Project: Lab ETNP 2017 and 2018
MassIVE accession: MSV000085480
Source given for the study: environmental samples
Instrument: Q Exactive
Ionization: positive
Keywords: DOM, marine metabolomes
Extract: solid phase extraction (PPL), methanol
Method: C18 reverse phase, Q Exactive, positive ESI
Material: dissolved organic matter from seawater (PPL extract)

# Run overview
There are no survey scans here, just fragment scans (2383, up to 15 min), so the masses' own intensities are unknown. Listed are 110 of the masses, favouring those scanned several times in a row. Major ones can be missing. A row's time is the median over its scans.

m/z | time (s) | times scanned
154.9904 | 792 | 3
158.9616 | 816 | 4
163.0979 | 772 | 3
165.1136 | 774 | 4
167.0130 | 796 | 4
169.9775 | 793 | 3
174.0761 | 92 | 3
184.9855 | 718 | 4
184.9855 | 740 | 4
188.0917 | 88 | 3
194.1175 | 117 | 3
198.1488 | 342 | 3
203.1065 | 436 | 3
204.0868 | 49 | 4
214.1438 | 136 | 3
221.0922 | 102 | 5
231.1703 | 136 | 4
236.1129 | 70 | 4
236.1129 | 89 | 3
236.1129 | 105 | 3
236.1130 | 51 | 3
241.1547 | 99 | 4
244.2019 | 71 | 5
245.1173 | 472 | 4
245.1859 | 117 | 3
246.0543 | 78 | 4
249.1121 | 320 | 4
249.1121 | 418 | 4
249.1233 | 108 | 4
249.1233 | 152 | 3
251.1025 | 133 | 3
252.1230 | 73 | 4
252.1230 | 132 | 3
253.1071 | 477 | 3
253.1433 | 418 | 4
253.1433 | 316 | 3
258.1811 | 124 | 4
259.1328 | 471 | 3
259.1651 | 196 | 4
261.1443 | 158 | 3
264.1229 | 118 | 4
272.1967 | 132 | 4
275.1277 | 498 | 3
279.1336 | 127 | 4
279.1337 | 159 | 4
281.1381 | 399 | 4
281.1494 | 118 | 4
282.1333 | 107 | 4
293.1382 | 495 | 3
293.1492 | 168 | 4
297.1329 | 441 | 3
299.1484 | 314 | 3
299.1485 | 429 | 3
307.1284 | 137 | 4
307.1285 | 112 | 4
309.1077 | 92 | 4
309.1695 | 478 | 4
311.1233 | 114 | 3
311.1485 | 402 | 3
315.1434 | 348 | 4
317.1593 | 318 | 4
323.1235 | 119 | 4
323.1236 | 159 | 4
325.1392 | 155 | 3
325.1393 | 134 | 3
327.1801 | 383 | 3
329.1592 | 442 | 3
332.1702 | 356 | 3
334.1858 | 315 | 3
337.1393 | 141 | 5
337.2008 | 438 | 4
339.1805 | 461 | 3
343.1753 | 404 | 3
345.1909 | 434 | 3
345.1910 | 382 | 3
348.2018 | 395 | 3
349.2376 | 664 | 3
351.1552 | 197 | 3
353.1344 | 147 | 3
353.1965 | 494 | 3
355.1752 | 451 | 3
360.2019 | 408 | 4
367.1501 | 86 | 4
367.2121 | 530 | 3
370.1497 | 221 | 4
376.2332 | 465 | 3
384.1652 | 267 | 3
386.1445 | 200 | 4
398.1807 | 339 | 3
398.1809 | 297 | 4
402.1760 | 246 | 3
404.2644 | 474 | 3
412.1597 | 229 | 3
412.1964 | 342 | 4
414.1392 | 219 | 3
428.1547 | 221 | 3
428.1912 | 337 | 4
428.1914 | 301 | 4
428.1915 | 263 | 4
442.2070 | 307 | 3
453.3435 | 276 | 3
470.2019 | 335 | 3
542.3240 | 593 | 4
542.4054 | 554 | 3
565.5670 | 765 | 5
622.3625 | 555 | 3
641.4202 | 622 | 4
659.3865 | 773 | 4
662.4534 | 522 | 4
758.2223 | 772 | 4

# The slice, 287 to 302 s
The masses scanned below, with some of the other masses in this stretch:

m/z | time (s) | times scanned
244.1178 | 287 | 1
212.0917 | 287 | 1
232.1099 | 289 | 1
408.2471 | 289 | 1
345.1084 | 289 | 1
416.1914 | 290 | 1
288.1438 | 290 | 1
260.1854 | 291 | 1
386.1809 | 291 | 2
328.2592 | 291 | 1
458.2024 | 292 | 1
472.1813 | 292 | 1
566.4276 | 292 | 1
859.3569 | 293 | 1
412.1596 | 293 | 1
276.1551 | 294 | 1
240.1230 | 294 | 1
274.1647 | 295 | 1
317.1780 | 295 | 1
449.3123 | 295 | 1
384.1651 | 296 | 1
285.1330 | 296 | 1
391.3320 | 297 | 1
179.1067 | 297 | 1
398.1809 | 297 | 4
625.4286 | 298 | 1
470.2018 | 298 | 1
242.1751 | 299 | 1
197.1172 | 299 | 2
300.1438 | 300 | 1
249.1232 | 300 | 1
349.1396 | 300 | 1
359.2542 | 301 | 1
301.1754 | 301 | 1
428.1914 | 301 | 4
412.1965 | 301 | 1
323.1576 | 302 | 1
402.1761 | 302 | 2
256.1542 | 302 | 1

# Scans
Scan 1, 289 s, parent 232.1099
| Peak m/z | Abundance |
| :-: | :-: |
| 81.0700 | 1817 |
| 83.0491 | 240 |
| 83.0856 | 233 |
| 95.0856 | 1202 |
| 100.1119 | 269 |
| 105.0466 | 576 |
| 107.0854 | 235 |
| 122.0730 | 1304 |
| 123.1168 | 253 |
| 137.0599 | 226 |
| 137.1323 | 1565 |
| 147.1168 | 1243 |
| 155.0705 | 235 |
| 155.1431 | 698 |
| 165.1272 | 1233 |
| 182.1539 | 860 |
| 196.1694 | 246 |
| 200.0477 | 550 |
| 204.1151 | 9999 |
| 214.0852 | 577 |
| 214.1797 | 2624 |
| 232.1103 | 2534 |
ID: Best ion formula, uncertain: C11H19ClNO2+. Confidence 0.56.
Peaks:
  232.1103 = C11H19ClNO2+ (precursor)
  204.1151 = C10H19ClNO+ (loss of CO)
  165.1272 = C11H17O+ (loss of H2ClNO)
  155.1431 = C10H19O+ (loss of CClNO)
  147.1168 = C11H15+
  137.1323 = C10H17+ (loss of CH2ClNO2)
  122.0730 = C5H13ClN+
  105.0466 = C5H10Cl+
  95.0856 = C7H11+
  81.0700 = C6H9+

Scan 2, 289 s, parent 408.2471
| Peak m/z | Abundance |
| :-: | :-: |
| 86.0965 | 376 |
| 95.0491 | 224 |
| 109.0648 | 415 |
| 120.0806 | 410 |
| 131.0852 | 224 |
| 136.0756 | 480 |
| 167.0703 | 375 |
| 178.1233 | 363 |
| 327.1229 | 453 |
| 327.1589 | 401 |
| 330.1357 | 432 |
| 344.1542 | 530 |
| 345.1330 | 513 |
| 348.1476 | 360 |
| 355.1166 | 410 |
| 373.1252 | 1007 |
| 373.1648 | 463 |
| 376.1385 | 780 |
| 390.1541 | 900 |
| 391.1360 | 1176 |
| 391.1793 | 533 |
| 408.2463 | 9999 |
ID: The ion is C19H35N3NaO5+. Another ion of the same compound would help confirm this.

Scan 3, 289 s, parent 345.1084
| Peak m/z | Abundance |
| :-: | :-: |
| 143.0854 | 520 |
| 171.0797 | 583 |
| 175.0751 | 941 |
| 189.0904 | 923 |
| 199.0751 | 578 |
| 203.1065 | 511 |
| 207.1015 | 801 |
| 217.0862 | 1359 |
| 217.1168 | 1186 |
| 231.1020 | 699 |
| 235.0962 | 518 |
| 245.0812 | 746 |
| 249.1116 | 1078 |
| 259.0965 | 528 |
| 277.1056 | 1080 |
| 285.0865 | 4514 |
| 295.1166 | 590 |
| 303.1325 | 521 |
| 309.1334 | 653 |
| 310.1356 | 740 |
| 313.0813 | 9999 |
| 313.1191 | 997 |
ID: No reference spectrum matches. Candidate ion formulas, none certain: C17H17N2O6+, score 0.60. The first would be C17H16N2O6 as [M+H]+. Assuming C17H17N2O6+: assigned ions: 313.0813 C16H13N2O5+, 285.0865 C15H13N2O4+, 259.0965 C15H15O4+, 249.1116 C14H17O4+, 245.0812 C14H13O4+, 235.0962 C13H15O4+, 231.1020 C14H15O3+, 217.0862 C13H13O3+, 203.1065 C13H15O2+, 199.0751 C13H11O2+, 189.0904 C12H13O2+, 175.0751 C11H11O2+, 171.0797 C12H11O+, 143.0854 C11H11+. Losses from the precursor: CH4O to 313.0813, C2H4O2 to 285.0865.

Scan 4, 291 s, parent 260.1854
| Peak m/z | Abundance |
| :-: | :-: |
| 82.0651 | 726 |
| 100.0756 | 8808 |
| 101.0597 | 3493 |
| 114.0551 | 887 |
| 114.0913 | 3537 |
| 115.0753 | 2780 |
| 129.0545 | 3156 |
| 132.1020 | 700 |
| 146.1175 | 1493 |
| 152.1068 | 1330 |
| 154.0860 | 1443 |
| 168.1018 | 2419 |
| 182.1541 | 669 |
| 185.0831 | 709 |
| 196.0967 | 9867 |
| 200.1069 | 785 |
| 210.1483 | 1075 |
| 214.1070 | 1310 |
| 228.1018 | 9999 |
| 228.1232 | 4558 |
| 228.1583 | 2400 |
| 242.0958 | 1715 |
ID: Best ion formula, uncertain: C13H26NO4+.

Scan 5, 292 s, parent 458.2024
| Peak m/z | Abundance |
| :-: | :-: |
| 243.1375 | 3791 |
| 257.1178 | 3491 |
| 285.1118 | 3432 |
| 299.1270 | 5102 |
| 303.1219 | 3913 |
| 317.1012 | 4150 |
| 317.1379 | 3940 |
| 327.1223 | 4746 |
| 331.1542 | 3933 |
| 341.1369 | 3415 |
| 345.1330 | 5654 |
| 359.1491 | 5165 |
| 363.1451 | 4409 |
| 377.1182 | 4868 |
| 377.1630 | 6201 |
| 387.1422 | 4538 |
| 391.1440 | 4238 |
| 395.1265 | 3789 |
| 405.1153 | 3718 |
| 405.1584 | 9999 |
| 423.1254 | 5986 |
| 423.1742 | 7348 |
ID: C21H32NO10+; most likely C21H28O10 as [M+NH4]+. No structure assigned.

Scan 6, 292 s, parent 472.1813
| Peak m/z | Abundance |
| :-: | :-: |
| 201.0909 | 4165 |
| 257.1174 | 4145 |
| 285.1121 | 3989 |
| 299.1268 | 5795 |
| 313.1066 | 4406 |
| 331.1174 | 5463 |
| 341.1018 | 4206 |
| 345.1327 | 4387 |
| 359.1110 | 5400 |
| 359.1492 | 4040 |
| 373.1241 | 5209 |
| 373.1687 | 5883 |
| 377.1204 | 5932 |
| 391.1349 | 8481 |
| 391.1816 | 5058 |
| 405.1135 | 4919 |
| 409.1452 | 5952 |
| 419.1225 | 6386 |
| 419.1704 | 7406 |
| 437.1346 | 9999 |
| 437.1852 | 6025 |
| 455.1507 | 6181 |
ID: The ion is C21H30NO11+. Confidence 0.98.
Peaks:
  359.1492 = C20H23O6+
  359.1110 = C19H19O7+
  345.1327 = C19H21O6+
  341.1018 = C19H17O6+
  331.1174 = C18H19O6+
  313.1066 = C18H17O5+
  299.1268 = C18H19O4+
  257.1174 = C16H17O3+
  201.0909 = C13H13O2+

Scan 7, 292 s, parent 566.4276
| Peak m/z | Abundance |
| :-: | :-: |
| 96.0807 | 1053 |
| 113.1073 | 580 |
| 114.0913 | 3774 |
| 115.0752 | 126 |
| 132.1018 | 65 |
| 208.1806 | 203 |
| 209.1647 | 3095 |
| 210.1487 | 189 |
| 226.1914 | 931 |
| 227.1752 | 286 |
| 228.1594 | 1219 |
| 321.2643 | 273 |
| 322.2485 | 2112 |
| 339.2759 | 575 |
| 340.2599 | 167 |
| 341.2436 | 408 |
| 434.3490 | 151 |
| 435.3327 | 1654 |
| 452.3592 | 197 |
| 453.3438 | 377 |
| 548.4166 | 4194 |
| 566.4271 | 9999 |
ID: Tentatively O=C1CCCCCNC(=O)CCCCCNC(=O)CCCCCNC(=O)CCCCCNC(=O)CCCCCN1 (C30H55N5O5, [M+H]+). Confidence 0.58.
Possible structures for C30H55N5O5 [M+H]+ (probability):
  0.58 O=C1CCCCCNC(=O)CCCCCNC(=O)CCCCCNC(=O)CCCCCNC(=O)CCCCCN1
  0.42 other
Peaks:
  566.4271 = C30H56N5O5+ (precursor)
  548.4166 = C30H54N5O4+ (loss of H2O)
  453.3438 = C24H45N4O4+
  452.3592 = C24H46N5O3+
  435.3327 = C24H43N4O3+
  341.2436 = C18H33N2O4+
  339.2759 = C18H35N4O2+
  322.2485 = C18H32N3O2+
  228.1594 = C12H22NO3+
  227.1752 = C12H23N2O2+
  226.1914 = C12H24N3O+
  210.1487 = C12H20NO2+
  209.1647 = C12H21N2O+
  208.1806 = C12H22N3+
  114.0913 = C6H12NO+
  113.1073 = C6H13N2+
  96.0807 = C6H10N+

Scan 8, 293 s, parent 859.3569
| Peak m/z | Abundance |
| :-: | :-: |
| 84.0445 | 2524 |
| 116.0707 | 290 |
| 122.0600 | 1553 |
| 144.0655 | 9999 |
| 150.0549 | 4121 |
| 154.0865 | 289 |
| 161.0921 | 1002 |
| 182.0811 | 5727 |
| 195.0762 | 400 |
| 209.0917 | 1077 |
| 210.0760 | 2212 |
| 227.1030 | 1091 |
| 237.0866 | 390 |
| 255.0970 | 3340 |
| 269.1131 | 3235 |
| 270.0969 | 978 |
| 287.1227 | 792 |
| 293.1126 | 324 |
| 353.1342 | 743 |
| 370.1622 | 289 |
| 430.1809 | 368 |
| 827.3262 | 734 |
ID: Best ion formula, uncertain: C36H55N6O18+. Confidence 0.65.
Peaks:
  287.1227 = C12H19N2O6+
  270.0969 = C12H16NO6+
  269.1131 = C12H17N2O5+
  255.0970 = C11H15N2O5+
  210.0760 = C10H12NO4+
  209.0917 = C10H13N2O3+
  195.0762 = C9H11N2O3+
  182.0811 = C9H12NO3+
  161.0921 = C6H13N2O3+
  150.0549 = C8H8NO2+
  144.0655 = C6H10NO3+
  122.0600 = C7H8NO+
  84.0445 = C4H6NO+

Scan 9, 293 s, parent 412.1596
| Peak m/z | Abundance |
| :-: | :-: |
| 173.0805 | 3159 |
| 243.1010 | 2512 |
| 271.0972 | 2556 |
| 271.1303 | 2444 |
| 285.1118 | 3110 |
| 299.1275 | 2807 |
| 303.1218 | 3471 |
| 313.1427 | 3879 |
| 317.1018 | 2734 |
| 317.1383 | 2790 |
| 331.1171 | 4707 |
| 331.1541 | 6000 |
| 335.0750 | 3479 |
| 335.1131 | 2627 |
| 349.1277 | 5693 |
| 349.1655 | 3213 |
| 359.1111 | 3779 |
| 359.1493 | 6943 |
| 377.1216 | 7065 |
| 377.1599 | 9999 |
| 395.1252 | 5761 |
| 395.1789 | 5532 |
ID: C19H26NO9+; most likely C19H22O9 as [M+NH4]+. No structure assigned. Confidence 0.86.
Peaks:
  377.1216 = C19H21O8+ (loss of H2O + NH3)
  359.1111 = C19H19O7+ (loss of 2 H2O + NH3)
  349.1277 = C18H21O7+ (loss of CH5NO2)
  335.1131 = C17H19O7+ (loss of C2H7NO2)
  335.0750 = C16H15O8+
  331.1171 = C18H19O6+
  317.1383 = C18H21O5+ (loss of CH5NO4)
  317.1018 = C17H17O6+
  303.1218 = C17H19O5+
  299.1275 = C18H19O4+
  285.1118 = C17H17O4+
  271.0972 = C16H15O4+
  243.1010 = C15H15O3+
  173.0805 = C8H13O4+

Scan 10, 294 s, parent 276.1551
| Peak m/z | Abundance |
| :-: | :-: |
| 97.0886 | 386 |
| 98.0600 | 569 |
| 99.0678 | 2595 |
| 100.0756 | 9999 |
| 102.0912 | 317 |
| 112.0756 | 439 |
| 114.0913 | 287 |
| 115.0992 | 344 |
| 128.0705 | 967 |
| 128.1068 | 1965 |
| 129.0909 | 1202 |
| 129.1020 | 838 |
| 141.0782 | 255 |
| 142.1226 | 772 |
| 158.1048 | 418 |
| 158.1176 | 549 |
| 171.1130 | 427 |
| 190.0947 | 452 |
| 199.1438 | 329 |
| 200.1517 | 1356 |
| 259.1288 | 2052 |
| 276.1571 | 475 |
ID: C11H22N3O5+; most likely C11H21N3O5 as [M+H]+. No structure assigned. Confidence 0.93.
Peaks:
  276.1571 = C11H22N3O5+ (precursor)
  259.1288 = C11H19N2O5+ (loss of NH3)
  171.1130 = C8H15N2O2+
  158.1176 = C8H16NO2+
  142.1226 = C8H16NO+
  129.1020 = C6H13N2O+
  129.0909 = C7H13O2+
  128.1068 = C7H14NO+
  128.0705 = C6H10NO2+
  112.0756 = C6H10NO+
  100.0756 = C5H10NO+
  98.0600 = C5H8NO+

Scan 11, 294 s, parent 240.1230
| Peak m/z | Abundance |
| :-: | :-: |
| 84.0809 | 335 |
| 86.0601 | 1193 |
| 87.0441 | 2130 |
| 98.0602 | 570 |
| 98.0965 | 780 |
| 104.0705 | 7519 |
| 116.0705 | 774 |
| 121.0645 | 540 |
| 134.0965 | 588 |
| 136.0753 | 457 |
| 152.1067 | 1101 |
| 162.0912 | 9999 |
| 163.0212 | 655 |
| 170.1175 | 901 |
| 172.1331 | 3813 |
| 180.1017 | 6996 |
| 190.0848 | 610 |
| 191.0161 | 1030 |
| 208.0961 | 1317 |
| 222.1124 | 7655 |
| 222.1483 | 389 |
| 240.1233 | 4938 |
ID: The ion is C12H18NO4+. May be an in-source fragment. Confidence 1.00.
Peaks:
  240.1233 = C12H18NO4+ (precursor)
  222.1124 = C12H16NO3+ (loss of H2O)
  208.0961 = C11H14NO3+ (loss of CH4O)
  180.1017 = C10H14NO2+ (loss of C2H4O2)
  170.1175 = C9H16NO2+ (loss of C3H2O2)
  162.0912 = C10H12NO+ (loss of C2H6O3)
  152.1067 = C9H14NO+ (loss of C3H4O3)
  136.0753 = C8H10NO+
  134.0965 = C9H12N+
  121.0645 = C8H9O+
  116.0705 = C5H10NO2+
  104.0705 = C4H10NO2+
  98.0965 = C6H12N+
  98.0602 = C5H8NO+
  87.0441 = C4H7O2+
  86.0601 = C4H8NO+

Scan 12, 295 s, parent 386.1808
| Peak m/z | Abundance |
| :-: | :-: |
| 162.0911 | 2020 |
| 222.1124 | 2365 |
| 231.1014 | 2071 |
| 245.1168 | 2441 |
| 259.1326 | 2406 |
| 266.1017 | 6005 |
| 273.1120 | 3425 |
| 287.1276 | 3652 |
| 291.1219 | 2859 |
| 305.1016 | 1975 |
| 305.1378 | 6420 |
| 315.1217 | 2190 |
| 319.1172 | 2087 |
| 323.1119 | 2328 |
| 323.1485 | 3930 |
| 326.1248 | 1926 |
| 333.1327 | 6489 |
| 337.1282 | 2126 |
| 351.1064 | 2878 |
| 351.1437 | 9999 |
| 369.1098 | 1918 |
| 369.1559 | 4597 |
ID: The ion is C18H28NO8+. Confidence 1.00.
Peaks:
  351.1437 = C18H23O7+ (loss of H2O + NH3)
  337.1282 = C17H21O7+
  333.1327 = C18H21O6+ (loss of 2 H2O + NH3)
  323.1485 = C17H23O6+ (loss of CH5NO2)
  323.1119 = C16H19O7+
  319.1172 = C17H19O6+
  315.1217 = C18H19O5+
  305.1378 = C17H21O5+
  305.1016 = C16H17O6+
  291.1219 = C16H19O5+
  287.1276 = C17H19O4+
  273.1120 = C16H17O4+
  266.1017 = C13H16NO5+
  259.1326 = C16H19O3+
  245.1168 = C15H17O3+
  222.1124 = C12H16NO3+
  162.0911 = C10H12NO+

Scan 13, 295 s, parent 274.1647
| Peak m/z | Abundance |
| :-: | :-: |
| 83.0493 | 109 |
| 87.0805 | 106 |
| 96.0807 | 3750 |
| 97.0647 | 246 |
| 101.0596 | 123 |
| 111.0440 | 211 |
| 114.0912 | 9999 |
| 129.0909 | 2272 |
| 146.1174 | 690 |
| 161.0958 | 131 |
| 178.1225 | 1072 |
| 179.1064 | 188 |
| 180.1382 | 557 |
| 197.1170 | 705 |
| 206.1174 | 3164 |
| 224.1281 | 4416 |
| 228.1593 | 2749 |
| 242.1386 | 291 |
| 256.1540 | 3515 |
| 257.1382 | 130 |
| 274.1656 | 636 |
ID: Tentatively 6-[(6-methoxy-6-oxohexyl)amino]-6-oxohexanoic acid, COC(=O)CCCCCNC(=O)CCCCC(=O)O (C13H23NO5, [M+H]+). Confidence 0.67. Likely class: Fatty Acyls.
Possible structures for C13H23NO5 [M+H]+ (probability):
  0.67 6-[(6-methoxy-6-oxohexyl)amino]-6-oxohexanoic acid, COC(=O)CCCCCNC(=O)CCCCC(=O)O
  0.33 other
Peaks:
  274.1656 = C13H24NO5+ (precursor)
  256.1540 = C13H22NO4+ (loss of H2O)
  228.1593 = C12H22NO3+ (loss of CH2O2)
  224.1281 = C12H18NO3+
  206.1174 = C12H16NO2+
  197.1170 = C11H17O3+ (loss of C2H7NO2)
  180.1382 = C11H18NO+ (loss of C2H6O4)
  178.1225 = C11H16NO+
  146.1174 = C7H16NO2+
  129.0909 = C7H13O2+
  114.0912 = C6H12NO+
  96.0807 = C6H10N+

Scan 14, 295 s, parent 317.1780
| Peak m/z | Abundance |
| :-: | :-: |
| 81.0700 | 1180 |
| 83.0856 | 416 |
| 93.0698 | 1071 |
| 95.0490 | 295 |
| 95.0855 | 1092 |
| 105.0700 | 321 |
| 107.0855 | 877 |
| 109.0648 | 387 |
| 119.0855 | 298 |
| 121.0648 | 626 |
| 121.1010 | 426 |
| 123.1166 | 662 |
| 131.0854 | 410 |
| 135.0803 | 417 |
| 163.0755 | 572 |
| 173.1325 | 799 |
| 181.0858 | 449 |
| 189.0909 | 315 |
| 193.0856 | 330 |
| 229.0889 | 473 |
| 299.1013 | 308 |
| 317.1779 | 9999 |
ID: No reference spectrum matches. Candidate ion formulas, none certain: C16H29O4S+, score 0.35. Low-mass fragments fit 173.1325 C13H17+, 131.0854 C10H11+, 123.1166 C9H15+, 121.1010 C9H13+, 119.0855 C9H11+, 109.0648 C7H9O+, 107.0855 C8H11+, 105.0700 C8H9+, 95.0855 C7H11+, 95.0490 C6H7O+, 93.0698 C7H9+, 83.0856 C6H11+, 81.0700 C6H9+.

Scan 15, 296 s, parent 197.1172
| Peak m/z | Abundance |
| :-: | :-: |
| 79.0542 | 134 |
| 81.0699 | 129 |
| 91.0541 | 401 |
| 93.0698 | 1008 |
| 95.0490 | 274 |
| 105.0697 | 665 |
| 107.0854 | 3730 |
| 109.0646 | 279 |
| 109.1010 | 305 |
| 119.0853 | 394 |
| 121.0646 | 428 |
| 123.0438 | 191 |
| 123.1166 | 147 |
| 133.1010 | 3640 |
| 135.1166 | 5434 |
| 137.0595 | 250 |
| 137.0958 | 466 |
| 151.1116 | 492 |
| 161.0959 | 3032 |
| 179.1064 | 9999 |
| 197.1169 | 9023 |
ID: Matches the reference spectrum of Loliolide. Formula C11H16O3, ion [M+H]+, structure CC1(C)CC(O)CC2(C)OC(=O)C=C12. (Organoheterocyclic compounds / Benzofurans).
Peaks:
  197.1169 = C11H17O3+ (precursor)
  179.1064 = C11H15O2+ (loss of H2O)
  161.0959 = C11H13O+ (loss of 2 H2O)
  151.1116 = C10H15O+ (loss of CH2O2)
  137.0958 = C9H13O+ (loss of C2H4O2)
  137.0595 = C8H9O2+ (loss of C3H8O)
  135.1166 = C10H15+ (loss of CH2O3)
  133.1010 = C10H13+ (loss of CH2O2 + H2O)
  123.1166 = C9H15+ (loss of C2H2O3)
  123.0438 = C7H7O2+ (loss of C4H10O)
  121.0646 = C8H9O+ (loss of C3H8O2)
  119.0853 = C9H11+ (loss of C2H6O3)
  109.1010 = C8H13+ (loss of C3H4O3)
  109.0646 = C7H9O+ (loss of C4H8O2)
  107.0854 = C8H11+ (loss of C3H6O3)
  105.0697 = C8H9+ (loss of C3H8O3)
  95.0490 = C6H7O+
  93.0698 = C7H9+
  91.0541 = C7H7+
  81.0699 = C6H9+
  79.0542 = C6H7+

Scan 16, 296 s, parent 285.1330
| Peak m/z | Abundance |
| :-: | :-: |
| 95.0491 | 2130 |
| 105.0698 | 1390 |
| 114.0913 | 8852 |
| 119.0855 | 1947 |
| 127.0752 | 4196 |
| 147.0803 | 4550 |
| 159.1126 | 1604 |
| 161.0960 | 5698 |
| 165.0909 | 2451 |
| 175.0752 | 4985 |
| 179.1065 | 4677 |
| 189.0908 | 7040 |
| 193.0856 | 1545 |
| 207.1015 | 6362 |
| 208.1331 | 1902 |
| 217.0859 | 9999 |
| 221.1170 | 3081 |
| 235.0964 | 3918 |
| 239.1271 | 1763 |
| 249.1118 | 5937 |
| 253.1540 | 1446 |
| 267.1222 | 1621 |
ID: C14H21O6+; most likely C14H20O6 as [M+H]+. No structure assigned. Confidence 0.95.
Peaks:
  267.1222 = C14H19O5+ (loss of H2O)
  249.1118 = C14H17O4+ (loss of 2 H2O)
  239.1271 = C13H19O4+ (loss of CH2O2)
  235.0964 = C13H15O4+
  221.1170 = C13H17O3+ (loss of CH2O2 + H2O)
  217.0859 = C13H13O3+
  207.1015 = C12H15O3+ (loss of C2H6O3)
  193.0856 = C11H13O3+ (loss of C3H8O3)
  189.0908 = C12H13O2+
  179.1065 = C11H15O2+
  175.0752 = C11H11O2+
  165.0909 = C10H13O2+
  161.0960 = C11H13O+
  147.0803 = C10H11O+
  127.0752 = C7H11O2+
  119.0855 = C9H11+
  105.0698 = C8H9+
  95.0491 = C6H7O+

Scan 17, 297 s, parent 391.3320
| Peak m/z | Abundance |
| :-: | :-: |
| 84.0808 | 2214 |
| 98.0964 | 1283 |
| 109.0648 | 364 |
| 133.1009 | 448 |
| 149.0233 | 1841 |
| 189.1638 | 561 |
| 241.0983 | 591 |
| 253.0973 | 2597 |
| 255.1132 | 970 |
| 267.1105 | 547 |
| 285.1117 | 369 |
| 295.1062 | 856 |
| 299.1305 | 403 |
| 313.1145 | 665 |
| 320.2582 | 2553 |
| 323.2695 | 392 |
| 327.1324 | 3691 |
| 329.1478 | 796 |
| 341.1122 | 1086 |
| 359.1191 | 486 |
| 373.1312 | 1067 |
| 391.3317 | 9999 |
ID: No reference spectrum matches. No formula scored well. Losses from the precursor: C5H8 to 323.2695. Low-mass fragments fit 133.1009 C10H13+, 109.0648 C7H9O+, 98.0964 C6H12N+, 84.0808 C5H10N+.

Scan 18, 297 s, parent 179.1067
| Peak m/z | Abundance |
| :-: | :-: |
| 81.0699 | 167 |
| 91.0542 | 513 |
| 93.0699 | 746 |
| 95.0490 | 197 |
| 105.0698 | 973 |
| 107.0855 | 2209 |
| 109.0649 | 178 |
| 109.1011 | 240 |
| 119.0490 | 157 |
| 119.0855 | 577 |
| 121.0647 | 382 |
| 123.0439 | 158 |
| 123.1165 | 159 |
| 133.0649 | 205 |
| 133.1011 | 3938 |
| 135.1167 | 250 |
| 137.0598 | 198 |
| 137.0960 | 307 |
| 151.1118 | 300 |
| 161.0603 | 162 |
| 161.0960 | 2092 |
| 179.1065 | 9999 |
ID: Elutes with scan 15, and together they fit one molecule, C11H16O3, as [M+H]+ there and [M+H-H2O]+ here. So this ion is probably C11H15O2+.
Peaks:
  179.1065 = C11H15O2+ (precursor)
  161.0960 = C11H13O+ (loss of H2O)
  151.1118 = C10H15O+ (loss of CO)
  137.0960 = C9H13O+ (loss of C2H2O)
  137.0598 = C8H9O2+ (loss of C3H6)
  135.1167 = C10H15+ (loss of CO2)
  133.1011 = C10H13+ (loss of CH2O2)
  133.0649 = C9H9O+ (loss of C2H6O)
  123.1165 = C9H15+ (loss of C2O2)
  123.0439 = C7H7O2+ (loss of C4H8)
  121.0647 = C8H9O+ (loss of C3H6O)
  119.0855 = C9H11+ (loss of C2H4O2)
  109.1011 = C8H13+ (loss of C3H2O2)
  109.0649 = C7H9O+ (loss of C4H6O)
  107.0855 = C8H11+ (loss of C3H4O2)
  105.0698 = C8H9+ (loss of C3H6O2)
  95.0490 = C6H7O+ (loss of C5H8O)
  93.0699 = C7H9+ (loss of C4H6O2)
  91.0542 = C7H7+ (loss of C4H8O2)
  81.0699 = C6H9+ (loss of C5H6O2)

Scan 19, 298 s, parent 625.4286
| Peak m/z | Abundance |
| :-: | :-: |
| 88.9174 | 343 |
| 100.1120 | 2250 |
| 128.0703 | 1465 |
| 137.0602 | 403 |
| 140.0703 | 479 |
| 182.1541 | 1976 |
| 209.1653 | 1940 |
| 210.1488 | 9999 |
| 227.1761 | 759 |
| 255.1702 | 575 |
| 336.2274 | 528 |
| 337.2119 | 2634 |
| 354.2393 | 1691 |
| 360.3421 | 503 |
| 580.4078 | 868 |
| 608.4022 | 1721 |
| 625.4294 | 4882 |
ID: C31H57N6O7+; most likely C31H56N6O7 as [M+H]+. No structure assigned. Confidence 0.83.
Peaks:
  625.4294 = C31H57N6O7+ (precursor)
  608.4022 = C31H54N5O7+ (loss of NH3)
  580.4078 = C30H54N5O6+ (loss of CH3NO)
  354.2393 = C18H32N3O4+
  337.2119 = C18H29N2O4+
  336.2274 = C18H30N3O3+
  255.1702 = C13H23N2O3+
  227.1761 = C12H23N2O2+
  210.1488 = C12H20NO2+
  209.1653 = C12H21N2O+
  182.1541 = C11H20NO+
  140.0703 = C7H10NO2+
  137.0602 = C8H9O2+
  128.0703 = C6H10NO2+
  100.1120 = C6H14N+

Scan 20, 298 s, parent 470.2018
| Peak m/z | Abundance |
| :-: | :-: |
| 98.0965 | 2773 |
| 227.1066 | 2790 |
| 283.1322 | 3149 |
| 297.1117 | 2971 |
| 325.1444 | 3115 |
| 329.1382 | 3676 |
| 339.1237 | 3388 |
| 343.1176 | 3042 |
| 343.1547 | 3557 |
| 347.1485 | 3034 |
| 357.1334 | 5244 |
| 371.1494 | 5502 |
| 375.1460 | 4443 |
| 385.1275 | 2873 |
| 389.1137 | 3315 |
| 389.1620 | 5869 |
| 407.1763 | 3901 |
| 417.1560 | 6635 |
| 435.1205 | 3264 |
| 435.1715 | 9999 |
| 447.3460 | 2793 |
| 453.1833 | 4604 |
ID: The ion is C22H32NO10+.

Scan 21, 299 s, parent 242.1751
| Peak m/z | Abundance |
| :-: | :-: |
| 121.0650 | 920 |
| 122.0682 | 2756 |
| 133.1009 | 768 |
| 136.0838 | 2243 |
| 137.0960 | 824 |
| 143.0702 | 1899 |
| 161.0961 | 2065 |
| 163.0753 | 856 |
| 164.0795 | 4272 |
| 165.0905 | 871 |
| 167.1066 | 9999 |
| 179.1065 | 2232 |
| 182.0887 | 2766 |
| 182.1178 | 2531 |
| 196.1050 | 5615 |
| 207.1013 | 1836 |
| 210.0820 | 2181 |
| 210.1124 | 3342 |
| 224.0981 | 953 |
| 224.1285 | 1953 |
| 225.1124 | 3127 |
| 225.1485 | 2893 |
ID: Best ion formula, uncertain: C13H24NO3+.

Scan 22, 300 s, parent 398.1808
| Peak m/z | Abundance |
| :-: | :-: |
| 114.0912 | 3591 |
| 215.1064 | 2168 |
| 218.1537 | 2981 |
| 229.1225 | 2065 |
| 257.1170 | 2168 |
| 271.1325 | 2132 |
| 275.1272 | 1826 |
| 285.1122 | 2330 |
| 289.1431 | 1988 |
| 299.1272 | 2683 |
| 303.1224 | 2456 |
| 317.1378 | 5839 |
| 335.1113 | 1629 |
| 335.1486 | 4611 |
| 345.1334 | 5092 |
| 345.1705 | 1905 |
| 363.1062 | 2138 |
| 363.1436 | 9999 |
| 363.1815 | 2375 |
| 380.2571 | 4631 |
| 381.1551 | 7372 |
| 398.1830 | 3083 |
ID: The ion is C19H28NO8+. Confidence 1.00.
Peaks:
  398.1830 = C19H28NO8+ (precursor)
  381.1551 = C19H25O8+ (loss of NH3)
  363.1436 = C19H23O7+ (loss of H2O + NH3)
  345.1334 = C19H21O6+ (loss of 2 H2O + NH3)
  335.1486 = C18H23O6+ (loss of CH5NO2)
  335.1113 = C17H19O7+
  317.1378 = C18H21O5+
  303.1224 = C17H19O5+
  299.1272 = C18H19O4+
  289.1431 = C17H21O4+
  285.1122 = C17H17O4+
  275.1272 = C16H19O4+
  271.1325 = C17H19O3+
  257.1170 = C16H17O3+
  229.1225 = C15H17O2+
  218.1537 = C14H20NO+
  215.1064 = C14H15O2+

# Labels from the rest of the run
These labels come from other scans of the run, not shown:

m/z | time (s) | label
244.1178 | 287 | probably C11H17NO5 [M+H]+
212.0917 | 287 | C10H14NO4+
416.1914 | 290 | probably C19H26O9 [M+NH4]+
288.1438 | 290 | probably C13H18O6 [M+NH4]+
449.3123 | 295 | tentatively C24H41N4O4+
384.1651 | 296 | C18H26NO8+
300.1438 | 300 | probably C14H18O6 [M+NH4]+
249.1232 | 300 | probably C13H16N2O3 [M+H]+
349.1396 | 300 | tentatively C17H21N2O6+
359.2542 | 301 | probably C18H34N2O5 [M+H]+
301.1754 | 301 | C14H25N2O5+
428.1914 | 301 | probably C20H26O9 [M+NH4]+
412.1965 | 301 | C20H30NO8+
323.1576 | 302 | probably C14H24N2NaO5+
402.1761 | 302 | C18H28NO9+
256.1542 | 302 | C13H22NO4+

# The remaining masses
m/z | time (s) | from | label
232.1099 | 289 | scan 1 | tentatively C11H19ClNO2+
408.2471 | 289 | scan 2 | probably C19H35N3NaO5+
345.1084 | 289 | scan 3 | unknown
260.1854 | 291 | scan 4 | tentatively C13H26NO4+
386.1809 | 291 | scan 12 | C18H28NO8+
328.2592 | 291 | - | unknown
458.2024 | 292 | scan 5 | probably C21H28O10 [M+NH4]+
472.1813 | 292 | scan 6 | C21H30NO11+
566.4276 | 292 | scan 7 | tentatively O=C1CCCCCNC(=O)CCCCCNC(=O)CCCCCNC(=O)CCCCCNC(=O)CCCCCN1, C30H55N5O5 [M+H]+, usually a lab contaminant
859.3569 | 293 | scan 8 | tentatively C36H55N6O18+
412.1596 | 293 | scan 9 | probably C19H22O9 [M+NH4]+
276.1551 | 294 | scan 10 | probably C11H21N3O5 [M+H]+
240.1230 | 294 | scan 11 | C12H18NO4+
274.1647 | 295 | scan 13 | tentatively 6-[(6-methoxy-6-oxohexyl)amino]-6-oxohexanoic acid, C13H23NO5 [M+H]+, usually a lab contaminant
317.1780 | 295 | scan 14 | unknown
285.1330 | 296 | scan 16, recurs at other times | probably C14H20O6 [M+H]+ (perhaps background, or a peak's tail)
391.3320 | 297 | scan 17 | unknown
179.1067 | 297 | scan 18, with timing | probably [M+H-H2O]+ of the molecule that gives 197.1172 (putatively Loliolide)
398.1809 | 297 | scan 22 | C19H28NO8+
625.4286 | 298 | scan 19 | probably C31H56N6O7 [M+H]+
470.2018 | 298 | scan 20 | probably C22H32NO10+
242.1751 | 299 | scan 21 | tentatively C13H24NO3+
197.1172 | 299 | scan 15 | putatively Loliolide, C11H16O3 [M+H]+

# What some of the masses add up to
- At 299 s, 2 masses probably come from one molecule, putatively Loliolide (C11H16O3): 197.1172 [M+H]+ and 179.1067 [M+H-H2O]+.